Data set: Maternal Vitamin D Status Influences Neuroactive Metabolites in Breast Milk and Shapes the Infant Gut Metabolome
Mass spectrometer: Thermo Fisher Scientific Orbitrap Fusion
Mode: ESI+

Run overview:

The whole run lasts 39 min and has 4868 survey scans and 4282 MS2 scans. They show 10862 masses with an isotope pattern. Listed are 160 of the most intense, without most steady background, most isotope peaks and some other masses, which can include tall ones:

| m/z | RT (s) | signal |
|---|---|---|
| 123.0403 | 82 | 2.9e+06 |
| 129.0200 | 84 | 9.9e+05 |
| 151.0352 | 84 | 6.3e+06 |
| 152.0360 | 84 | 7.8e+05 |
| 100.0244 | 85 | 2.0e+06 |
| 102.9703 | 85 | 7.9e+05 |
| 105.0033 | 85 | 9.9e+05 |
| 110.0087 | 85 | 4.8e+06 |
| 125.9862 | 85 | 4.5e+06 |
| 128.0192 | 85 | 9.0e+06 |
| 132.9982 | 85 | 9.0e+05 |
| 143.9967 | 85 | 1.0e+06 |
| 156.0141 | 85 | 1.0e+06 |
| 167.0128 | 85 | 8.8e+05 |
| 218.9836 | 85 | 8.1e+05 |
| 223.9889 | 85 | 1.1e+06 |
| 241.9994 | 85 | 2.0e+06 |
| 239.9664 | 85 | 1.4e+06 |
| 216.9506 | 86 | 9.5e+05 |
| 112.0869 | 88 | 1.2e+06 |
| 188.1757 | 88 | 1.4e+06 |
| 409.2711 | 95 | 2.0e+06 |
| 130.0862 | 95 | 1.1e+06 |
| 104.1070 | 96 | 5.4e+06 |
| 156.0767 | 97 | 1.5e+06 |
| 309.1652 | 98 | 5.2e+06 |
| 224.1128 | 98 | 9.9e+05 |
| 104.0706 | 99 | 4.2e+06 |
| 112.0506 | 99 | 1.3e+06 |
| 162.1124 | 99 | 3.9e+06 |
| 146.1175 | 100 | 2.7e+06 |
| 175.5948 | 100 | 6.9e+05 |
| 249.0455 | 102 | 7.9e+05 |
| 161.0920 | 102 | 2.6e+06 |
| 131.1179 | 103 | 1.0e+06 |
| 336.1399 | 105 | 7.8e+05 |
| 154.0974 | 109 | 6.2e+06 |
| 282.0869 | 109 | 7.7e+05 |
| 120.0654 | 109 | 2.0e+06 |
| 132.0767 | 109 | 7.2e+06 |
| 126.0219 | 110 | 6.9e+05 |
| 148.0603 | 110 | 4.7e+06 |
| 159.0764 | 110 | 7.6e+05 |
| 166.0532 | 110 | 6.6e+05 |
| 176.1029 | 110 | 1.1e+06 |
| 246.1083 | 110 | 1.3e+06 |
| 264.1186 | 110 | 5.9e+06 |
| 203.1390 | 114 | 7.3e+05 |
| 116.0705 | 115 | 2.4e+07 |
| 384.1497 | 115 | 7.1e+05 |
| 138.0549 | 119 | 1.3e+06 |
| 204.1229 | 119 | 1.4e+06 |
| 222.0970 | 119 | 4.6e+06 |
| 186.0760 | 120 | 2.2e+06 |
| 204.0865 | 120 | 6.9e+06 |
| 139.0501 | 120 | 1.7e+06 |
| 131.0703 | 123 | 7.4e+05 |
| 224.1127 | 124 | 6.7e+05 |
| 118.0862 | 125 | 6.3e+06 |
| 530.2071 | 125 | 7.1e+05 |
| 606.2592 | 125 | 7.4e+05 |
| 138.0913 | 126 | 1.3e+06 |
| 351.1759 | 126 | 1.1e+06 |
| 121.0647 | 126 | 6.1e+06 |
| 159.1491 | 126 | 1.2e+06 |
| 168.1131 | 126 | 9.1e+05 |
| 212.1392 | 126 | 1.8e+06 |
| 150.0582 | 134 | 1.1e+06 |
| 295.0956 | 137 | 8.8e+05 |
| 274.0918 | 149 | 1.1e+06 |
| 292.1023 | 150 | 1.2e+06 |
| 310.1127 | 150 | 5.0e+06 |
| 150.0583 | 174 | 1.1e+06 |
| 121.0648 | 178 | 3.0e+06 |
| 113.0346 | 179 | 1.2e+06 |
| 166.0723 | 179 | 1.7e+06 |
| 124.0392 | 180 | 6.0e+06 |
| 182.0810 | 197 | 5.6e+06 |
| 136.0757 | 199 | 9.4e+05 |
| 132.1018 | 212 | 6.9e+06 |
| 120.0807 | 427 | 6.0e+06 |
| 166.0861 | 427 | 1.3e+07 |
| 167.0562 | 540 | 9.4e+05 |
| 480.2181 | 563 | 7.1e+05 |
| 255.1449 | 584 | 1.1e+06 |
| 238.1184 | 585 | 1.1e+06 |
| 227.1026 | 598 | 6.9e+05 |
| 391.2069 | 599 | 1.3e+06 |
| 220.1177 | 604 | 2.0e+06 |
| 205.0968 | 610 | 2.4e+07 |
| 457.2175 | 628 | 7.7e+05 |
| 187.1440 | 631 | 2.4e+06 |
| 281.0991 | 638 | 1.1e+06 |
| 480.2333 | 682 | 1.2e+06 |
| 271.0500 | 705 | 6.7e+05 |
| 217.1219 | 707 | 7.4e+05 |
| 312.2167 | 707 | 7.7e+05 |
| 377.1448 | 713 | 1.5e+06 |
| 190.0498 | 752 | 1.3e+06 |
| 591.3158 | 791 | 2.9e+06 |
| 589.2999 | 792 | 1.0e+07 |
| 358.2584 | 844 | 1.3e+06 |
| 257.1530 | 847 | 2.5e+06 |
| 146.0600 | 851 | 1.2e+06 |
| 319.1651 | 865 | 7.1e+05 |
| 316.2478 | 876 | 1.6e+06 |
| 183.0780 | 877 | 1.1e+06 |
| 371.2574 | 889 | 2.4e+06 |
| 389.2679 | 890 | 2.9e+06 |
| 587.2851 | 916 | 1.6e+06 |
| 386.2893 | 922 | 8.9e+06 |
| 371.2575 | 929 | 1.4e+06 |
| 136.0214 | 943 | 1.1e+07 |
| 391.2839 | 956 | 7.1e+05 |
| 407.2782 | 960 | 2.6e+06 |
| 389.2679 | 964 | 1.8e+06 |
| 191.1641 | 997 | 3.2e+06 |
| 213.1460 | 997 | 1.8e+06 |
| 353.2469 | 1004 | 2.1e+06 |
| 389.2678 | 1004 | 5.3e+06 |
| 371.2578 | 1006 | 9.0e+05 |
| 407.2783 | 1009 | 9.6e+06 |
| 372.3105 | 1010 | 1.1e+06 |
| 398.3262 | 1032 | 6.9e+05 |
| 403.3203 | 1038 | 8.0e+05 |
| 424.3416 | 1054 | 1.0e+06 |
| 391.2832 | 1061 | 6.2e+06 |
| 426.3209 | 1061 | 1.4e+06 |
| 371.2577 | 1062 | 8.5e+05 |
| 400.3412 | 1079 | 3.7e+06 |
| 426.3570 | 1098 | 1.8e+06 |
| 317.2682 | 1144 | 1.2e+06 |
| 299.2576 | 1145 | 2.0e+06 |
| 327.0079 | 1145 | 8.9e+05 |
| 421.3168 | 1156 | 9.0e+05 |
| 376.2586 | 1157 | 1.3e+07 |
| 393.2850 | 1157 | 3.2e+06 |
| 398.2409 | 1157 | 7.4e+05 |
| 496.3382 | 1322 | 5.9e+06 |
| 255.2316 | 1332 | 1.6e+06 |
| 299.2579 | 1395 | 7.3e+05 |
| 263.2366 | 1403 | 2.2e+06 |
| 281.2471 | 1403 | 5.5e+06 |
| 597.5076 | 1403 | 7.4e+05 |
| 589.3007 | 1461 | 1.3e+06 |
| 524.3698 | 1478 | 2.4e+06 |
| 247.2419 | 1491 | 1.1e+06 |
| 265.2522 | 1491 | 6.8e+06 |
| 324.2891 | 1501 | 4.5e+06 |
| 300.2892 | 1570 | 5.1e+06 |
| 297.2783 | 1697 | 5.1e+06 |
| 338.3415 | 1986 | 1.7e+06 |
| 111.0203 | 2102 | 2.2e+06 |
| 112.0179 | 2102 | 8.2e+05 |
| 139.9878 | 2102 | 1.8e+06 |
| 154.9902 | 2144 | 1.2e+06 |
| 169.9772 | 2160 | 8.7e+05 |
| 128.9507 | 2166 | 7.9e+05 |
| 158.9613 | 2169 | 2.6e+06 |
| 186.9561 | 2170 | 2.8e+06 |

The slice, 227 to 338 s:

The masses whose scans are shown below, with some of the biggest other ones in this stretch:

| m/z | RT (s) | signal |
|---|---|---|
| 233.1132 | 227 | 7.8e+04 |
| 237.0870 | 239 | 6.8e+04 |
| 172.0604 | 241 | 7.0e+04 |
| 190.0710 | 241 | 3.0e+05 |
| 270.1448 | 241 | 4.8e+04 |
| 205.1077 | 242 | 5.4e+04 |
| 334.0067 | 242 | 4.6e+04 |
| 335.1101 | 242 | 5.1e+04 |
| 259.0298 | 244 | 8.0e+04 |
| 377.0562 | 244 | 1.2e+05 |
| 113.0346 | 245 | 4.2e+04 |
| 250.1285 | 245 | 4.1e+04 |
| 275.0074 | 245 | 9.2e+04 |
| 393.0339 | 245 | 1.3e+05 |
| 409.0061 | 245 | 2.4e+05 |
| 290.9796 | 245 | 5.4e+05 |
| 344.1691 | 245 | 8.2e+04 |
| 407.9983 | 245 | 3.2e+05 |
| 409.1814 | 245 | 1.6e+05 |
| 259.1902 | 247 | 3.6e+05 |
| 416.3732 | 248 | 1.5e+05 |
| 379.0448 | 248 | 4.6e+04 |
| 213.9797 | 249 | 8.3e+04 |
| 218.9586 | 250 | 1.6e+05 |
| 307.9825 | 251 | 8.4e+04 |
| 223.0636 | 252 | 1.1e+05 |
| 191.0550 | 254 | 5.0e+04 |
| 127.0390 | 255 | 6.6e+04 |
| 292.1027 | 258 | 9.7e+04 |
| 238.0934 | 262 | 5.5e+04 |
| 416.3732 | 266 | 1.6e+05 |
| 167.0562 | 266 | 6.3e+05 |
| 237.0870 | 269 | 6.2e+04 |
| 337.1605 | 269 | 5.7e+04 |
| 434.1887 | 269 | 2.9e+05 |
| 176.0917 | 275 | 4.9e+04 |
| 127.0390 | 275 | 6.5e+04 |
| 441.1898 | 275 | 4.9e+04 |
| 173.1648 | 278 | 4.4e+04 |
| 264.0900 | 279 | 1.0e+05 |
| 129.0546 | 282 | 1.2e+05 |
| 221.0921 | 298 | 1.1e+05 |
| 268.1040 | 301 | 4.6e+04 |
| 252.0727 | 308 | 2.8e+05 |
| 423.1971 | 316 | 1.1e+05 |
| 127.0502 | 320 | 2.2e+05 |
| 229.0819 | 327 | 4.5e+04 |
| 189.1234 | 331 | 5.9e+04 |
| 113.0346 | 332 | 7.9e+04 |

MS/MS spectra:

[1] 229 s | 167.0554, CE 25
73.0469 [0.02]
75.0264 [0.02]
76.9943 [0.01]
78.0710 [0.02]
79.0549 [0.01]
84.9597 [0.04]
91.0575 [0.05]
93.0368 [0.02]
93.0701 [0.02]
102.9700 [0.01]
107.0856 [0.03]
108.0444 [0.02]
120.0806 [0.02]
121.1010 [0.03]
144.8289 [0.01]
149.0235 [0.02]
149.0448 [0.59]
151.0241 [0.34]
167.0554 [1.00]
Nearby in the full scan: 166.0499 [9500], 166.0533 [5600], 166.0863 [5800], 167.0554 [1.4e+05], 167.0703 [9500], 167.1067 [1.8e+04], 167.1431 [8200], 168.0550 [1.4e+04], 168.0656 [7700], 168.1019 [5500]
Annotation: Likely siloxane background ion. (p = 0.95)

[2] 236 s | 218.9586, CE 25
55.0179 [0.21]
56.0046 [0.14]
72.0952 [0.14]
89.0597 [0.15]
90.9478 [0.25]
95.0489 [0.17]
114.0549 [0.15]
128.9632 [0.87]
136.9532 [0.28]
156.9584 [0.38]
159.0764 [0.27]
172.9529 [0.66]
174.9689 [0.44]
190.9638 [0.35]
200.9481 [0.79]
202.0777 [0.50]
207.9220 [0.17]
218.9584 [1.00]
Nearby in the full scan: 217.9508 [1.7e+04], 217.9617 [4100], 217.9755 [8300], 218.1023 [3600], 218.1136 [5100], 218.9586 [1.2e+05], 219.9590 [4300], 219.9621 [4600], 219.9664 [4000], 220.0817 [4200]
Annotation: Likely inorganic or metal-containing ion. (p = 0.80)

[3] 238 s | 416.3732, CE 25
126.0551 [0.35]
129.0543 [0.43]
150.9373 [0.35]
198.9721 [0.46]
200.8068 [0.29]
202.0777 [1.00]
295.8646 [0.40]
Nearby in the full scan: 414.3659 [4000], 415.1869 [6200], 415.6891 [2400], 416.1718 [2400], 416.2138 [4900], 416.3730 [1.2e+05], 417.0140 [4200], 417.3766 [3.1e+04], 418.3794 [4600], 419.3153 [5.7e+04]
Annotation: Ion formula probably C24H50NO4+.

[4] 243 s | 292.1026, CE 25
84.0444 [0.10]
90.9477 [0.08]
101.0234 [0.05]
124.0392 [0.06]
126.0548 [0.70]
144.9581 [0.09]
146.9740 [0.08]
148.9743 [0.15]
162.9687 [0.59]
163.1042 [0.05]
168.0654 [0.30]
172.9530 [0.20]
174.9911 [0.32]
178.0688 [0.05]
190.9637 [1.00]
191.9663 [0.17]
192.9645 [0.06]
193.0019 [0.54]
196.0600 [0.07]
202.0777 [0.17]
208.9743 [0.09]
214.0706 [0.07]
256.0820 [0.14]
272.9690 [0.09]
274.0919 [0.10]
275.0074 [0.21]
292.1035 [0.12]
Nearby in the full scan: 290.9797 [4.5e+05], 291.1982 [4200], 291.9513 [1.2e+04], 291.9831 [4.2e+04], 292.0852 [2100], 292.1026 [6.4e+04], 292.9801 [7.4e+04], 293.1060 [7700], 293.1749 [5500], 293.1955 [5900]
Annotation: C11H18NO8+; most likely C11H17NO8 as [M+H]+. No structure assigned. Some main peaks are unassigned, so the spectrum may be mixed.

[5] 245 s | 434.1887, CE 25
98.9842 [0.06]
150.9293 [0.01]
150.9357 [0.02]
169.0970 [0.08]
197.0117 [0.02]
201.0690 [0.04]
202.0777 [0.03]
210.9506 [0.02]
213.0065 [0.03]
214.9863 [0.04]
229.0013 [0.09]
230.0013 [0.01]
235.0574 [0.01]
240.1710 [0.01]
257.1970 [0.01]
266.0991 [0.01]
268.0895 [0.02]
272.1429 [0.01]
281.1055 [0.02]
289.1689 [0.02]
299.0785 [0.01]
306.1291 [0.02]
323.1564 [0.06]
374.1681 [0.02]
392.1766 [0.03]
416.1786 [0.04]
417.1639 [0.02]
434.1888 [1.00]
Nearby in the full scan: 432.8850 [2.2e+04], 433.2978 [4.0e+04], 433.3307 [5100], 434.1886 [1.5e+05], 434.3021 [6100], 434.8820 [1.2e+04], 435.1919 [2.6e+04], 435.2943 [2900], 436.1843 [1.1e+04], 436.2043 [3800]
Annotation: Neutral losses: H2O to 416.1786, C2H4O2 to 374.1681. By mass alone: 169.0970 C8H13N2O2+.

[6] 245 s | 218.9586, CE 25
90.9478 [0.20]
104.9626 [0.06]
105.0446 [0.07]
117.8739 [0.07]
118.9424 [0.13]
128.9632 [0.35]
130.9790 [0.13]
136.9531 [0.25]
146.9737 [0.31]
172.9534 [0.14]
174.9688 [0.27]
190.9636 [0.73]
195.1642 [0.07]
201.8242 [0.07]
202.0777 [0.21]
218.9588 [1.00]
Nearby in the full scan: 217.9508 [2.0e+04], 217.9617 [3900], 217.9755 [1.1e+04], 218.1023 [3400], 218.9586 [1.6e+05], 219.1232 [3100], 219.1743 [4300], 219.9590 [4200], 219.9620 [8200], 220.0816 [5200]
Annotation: Likely inorganic or metal-containing ion. (p = 0.80)

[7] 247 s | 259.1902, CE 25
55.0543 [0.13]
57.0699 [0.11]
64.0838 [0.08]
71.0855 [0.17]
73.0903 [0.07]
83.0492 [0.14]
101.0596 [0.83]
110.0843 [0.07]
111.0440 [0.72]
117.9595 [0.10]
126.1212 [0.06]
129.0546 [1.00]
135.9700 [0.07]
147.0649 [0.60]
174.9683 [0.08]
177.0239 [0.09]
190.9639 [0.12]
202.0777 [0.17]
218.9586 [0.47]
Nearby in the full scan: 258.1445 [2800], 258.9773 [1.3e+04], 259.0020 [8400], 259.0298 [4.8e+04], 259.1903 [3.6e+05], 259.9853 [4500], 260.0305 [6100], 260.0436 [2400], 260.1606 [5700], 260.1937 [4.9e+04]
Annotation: [M+H]+ of C14H26O4; probably Mono(2-ethylhexyl) adipate, CCCCC(CC)COC(=O)CCCCC(=O)O or a near isomer. (p = 0.80). Likely class: Fatty Acyls.
Fragment ions: 55.0543 C4H7+; 57.0699 C4H9+; 71.0855 C5H11+; 83.0492 C5H7O+; 101.0596 C5H9O2+; 111.0440 C6H7O2+; 129.0546 C6H9O3+; 147.0649 C6H11O4+
Possible structures for C14H26O4 [M+H]+ (probability): 0.20 Mono(2-ethylhexyl) adipate, CCCCC(CC)COC(=O)CCCCC(=O)O; 0.04 Diisobutyl adipate, CC(C)COC(=O)CCCCC(=O)OCC(C)C; 0.76 something else

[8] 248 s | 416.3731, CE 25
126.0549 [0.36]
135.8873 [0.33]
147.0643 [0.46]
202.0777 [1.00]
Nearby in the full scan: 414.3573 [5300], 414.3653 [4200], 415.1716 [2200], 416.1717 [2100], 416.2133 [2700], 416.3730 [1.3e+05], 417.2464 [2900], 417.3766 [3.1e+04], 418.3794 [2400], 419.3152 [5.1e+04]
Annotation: Ion formula probably C24H50NO4+.

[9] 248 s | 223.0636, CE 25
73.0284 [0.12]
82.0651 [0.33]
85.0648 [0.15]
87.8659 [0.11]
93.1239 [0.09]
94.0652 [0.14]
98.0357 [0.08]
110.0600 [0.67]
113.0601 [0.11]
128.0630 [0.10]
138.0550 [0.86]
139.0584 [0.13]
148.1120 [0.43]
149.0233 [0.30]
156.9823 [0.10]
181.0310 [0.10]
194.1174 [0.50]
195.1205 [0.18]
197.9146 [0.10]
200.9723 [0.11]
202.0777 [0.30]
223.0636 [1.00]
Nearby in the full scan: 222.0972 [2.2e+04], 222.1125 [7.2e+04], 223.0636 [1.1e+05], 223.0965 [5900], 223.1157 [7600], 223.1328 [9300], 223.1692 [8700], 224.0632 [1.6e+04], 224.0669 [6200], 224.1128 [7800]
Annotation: By mass alone: 113.0601 C6H9O2+, 110.0600 C6H8NO+, 94.0652 C6H8N+, 85.0648 C5H9O+, 82.0651 C5H8N+, 73.0284 C3H5O2+.

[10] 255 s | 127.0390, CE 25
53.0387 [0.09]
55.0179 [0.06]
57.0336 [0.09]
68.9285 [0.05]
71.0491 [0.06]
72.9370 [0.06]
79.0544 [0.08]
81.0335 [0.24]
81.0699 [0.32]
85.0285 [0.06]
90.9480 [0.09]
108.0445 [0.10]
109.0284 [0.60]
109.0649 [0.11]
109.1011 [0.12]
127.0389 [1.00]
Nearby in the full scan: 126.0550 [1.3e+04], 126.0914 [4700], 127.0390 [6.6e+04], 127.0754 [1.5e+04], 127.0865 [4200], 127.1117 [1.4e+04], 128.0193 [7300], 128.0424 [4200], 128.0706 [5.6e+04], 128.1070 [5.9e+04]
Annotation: The ion is C6H7O3+. (p = 1.00).
Fragment ions: 53.0387 C4H5+ (loss of C2H2O3); 55.0179 C3H3O+ (loss of C3H4O2); 57.0336 C3H5O+ (loss of C3H2O2); 71.0491 C4H7O+ (loss of C2O2); 81.0335 C5H5O+ (loss of CH2O2); 85.0285 C4H5O2+ (loss of C2H2O); 109.0284 C6H5O2+ (loss of H2O); 127.0389 C6H7O3+ precursor

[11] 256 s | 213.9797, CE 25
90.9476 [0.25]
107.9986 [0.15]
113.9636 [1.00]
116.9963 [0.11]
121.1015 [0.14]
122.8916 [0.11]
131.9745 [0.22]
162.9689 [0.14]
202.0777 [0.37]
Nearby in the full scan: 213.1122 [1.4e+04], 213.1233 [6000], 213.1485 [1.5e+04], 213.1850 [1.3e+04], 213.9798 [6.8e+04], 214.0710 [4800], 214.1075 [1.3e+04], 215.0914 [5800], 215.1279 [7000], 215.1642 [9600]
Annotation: Likely inorganic or metal-containing ion. (p = 0.65)

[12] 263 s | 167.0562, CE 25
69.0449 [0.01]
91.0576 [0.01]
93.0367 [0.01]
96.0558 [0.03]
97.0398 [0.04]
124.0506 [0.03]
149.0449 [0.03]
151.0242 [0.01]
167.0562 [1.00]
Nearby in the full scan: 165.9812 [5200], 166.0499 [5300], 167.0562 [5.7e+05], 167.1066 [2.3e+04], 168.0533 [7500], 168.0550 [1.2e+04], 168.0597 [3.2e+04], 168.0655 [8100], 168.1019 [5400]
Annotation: C6H7N4O2+; most likely C6H6N4O2 as [M+H]+. No structure assigned. (p = 1.00).
Fragment ions: 69.0449 C3H5N2+ (loss of C3H2N2O2); 96.0558 C4H6N3+ (loss of C2HNO2); 97.0398 C4H5N2O+ (loss of C2H2N2O); 124.0506 C5H6N3O+ (loss of HNCO); 149.0449 C6H5N4O+ (loss of H2O); 151.0242 C5H3N4O2+ (loss of CH4); 167.0562 C6H7N4O2+ precursor
Possible structures for C6H6N4O2 [M+H]+ (probability): 0.23 3-Methylxanthine, Cn1c(=O)[nH]c(=O)c2[nH]cnc21; 0.06 7-methylxanthine, Cn1cnc2nc(O)nc(O)c21; 0.04 7-methyl-3,9-dihydropurine-2,8-dione, Cn1c(=O)[nH]c2[nH]c(=O)ncc21; 0.67 something else

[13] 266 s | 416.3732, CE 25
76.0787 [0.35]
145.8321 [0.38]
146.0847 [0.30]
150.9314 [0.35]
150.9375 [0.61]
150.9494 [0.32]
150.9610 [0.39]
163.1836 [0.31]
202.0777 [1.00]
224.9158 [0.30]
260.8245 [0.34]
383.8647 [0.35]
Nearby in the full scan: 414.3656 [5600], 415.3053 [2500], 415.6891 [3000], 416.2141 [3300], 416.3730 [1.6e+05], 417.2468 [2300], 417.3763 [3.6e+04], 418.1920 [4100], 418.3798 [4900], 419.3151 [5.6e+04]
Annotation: Ion formula probably C24H50NO4+. This scan alone may not settle the call. Some main peaks are unassigned, so the spectrum may be mixed.

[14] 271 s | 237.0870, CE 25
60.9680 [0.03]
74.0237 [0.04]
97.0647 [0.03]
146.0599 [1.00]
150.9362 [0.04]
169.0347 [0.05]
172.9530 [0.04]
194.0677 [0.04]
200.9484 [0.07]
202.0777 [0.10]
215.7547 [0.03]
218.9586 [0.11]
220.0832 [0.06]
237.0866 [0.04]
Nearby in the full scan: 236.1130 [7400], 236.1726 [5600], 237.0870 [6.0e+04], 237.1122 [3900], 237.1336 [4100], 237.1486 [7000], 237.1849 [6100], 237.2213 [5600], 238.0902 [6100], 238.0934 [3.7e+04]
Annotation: Ranked ion formulas (unconfirmed): C11H13N2O4+, score 0.54. If right, neutral C11H12N2O4, [M+H]+.

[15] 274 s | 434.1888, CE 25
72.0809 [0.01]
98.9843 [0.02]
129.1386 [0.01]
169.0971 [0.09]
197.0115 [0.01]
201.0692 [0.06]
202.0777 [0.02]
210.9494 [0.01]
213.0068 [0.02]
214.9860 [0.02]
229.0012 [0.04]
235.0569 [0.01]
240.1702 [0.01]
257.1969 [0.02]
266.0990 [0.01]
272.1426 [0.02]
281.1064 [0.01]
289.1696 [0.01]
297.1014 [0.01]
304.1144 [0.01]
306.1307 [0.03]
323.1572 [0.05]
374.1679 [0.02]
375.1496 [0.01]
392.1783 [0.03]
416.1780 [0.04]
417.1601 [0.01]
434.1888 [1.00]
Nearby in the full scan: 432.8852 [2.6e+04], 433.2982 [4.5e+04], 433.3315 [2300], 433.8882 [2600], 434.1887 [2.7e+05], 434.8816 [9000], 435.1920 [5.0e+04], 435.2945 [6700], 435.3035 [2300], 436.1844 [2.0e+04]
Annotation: Ranked ion formulas (unconfirmed): C17H32N5O4S2+, score 0.40. Neutral losses: H2O to 416.1780, C2H2O to 392.1783, C2H4O2 to 374.1679. By mass alone: 169.0971 C8H13N2O2+, 129.1386 C7H17N2+, 72.0809 C4H10N+.

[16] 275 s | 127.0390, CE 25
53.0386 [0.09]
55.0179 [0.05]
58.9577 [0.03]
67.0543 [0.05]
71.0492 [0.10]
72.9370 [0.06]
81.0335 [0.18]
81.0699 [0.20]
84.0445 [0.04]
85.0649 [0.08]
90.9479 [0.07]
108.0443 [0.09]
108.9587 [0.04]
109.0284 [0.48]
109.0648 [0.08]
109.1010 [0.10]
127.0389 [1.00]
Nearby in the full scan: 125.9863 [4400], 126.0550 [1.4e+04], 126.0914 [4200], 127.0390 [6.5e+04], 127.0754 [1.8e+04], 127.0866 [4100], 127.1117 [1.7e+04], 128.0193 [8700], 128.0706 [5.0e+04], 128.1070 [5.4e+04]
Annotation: The ion is C6H7O3+. (p = 0.98).
Fragment ions: 53.0386 C4H5+ (loss of C2H2O3); 55.0179 C3H3O+ (loss of C3H4O2); 71.0492 C4H7O+ (loss of C2O2); 81.0335 C5H5O+ (loss of CH2O2); 109.0284 C6H5O2+ (loss of H2O); 127.0389 C6H7O3+ precursor

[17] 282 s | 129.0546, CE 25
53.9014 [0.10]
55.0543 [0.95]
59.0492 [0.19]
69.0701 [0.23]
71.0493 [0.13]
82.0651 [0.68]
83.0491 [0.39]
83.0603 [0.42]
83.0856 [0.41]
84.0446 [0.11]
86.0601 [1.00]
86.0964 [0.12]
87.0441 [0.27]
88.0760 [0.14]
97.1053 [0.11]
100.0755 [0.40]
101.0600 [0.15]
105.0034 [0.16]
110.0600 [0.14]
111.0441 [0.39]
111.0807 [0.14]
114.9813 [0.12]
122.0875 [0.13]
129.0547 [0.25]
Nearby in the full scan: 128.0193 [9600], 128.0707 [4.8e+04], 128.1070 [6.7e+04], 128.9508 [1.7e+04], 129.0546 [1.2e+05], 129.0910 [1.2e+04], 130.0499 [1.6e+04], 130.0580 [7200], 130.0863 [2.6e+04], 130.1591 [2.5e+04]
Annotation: Neutral losses: H2O to 111.0441, C2H2O to 87.0441, CH2O2 to 83.0491, C2H2O3 to 55.0543. By mass alone: 111.0441 C6H7O2+, 101.0600 C5H9O2+, 87.0441 C4H7O2+, 84.0446 C4H6NO+, 83.0603 C4H7N2+, 83.0491 C5H7O+, 71.0493 C4H7O+, 69.0701 C5H9+, 59.0492 C3H7O+, 55.0543 C4H7+.

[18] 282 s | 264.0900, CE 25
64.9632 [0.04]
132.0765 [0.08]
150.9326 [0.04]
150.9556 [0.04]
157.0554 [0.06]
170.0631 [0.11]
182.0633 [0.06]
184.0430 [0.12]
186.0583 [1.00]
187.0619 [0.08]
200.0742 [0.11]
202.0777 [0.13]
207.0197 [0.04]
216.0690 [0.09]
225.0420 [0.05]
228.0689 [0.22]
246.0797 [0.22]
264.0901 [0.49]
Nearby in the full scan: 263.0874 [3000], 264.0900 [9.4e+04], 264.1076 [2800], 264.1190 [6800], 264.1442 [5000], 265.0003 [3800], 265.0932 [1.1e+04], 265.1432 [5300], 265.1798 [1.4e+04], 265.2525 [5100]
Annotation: C10H18NO5S+; most likely C10H17NO5S as [M+H]+. No structure assigned. (p = 0.97). Likely class: Azoles.
Fragment ions: 170.0631 C8H12NOS+ (loss of C2H6O4); 182.0633 C9H12NOS+; 184.0430 C8H10NO2S+; 186.0583 C8H12NO2S+ (loss of C2H6O3); 200.0742 C9H14NO2S+ (loss of CH2O2 + H2O); 216.0690 C9H14NO3S+ (loss of CH4O2); 228.0689 C10H14NO3S+ (loss of 2 H2O); 246.0797 C10H16NO4S+ (loss of H2O); 264.0901 C10H18NO5S+ precursor

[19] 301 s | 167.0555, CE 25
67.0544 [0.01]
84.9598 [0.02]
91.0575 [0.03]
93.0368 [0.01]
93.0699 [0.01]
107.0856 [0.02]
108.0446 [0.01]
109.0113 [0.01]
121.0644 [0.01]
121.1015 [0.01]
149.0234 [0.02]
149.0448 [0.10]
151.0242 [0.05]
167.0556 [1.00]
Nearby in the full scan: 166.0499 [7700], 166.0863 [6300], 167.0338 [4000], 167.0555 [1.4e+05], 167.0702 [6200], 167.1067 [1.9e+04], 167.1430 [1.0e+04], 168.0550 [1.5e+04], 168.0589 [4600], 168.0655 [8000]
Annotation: Likely siloxane background ion. (p = 0.95)

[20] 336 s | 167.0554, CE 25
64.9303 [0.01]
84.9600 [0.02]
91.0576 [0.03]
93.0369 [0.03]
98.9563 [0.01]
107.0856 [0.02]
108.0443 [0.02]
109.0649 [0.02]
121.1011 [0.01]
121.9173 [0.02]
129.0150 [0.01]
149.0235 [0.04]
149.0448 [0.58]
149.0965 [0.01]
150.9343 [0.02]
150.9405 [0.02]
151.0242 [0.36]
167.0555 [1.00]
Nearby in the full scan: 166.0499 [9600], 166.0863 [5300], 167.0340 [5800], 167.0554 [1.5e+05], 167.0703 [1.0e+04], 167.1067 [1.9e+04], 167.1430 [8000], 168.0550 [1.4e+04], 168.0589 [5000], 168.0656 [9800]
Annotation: Likely siloxane background ion. (p = 0.95)

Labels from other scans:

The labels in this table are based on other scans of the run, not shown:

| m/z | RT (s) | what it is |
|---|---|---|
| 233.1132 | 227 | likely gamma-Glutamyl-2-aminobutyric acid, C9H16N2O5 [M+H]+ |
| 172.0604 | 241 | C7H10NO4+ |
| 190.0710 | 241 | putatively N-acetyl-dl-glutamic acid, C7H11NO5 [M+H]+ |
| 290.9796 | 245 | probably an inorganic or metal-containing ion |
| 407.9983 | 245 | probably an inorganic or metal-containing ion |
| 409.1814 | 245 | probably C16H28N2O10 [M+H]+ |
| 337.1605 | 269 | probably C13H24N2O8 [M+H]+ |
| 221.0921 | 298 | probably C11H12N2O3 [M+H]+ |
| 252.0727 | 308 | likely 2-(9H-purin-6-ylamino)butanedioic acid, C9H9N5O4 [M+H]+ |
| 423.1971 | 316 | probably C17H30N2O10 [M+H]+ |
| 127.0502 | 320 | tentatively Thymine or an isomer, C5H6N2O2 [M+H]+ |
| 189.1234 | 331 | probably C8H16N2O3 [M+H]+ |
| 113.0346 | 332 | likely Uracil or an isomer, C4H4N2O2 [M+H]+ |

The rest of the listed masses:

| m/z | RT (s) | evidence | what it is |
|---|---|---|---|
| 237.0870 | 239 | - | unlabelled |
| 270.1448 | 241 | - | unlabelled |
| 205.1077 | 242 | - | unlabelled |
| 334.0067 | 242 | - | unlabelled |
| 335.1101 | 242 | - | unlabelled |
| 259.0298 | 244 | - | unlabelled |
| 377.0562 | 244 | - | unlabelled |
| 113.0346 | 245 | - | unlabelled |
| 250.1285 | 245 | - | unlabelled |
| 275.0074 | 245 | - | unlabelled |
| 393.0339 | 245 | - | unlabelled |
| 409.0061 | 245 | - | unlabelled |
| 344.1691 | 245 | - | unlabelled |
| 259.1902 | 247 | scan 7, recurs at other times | likely Mono(2-ethylhexyl) adipate or an isomer, C14H26O4 [M+H]+, usually a lab contaminant (perhaps background, or a peak's tail) |
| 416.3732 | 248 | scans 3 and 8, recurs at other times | tentatively C24H50NO4+ (perhaps background, or a peak's tail) |
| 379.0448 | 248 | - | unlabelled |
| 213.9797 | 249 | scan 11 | probably an inorganic or metal-containing ion |
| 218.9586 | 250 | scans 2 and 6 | probably an inorganic or metal-containing ion |
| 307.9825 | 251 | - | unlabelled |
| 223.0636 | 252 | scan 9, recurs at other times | unlabelled (perhaps background, or a peak's tail) |
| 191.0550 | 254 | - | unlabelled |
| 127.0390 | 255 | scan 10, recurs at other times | C6H7O3+ (perhaps background, or a peak's tail) |
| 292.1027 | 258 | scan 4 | probably C11H17NO8 [M+H]+ (the spectrum may be mixed) |
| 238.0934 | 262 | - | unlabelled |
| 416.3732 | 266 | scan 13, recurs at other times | tentatively C24H50NO4+ (the spectrum may be mixed) (perhaps background, or a peak's tail) |
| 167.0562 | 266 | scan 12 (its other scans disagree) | probably C6H6N4O2 [M+H]+ |
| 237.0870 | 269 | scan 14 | unlabelled |
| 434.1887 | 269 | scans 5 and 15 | unlabelled |
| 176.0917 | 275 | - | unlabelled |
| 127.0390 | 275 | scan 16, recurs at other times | C6H7O3+ (perhaps background, or a peak's tail) |
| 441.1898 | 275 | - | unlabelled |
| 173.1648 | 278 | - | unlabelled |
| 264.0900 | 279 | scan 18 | probably C10H17NO5S [M+H]+ |
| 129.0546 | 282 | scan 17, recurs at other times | unlabelled (perhaps background, or a peak's tail) |
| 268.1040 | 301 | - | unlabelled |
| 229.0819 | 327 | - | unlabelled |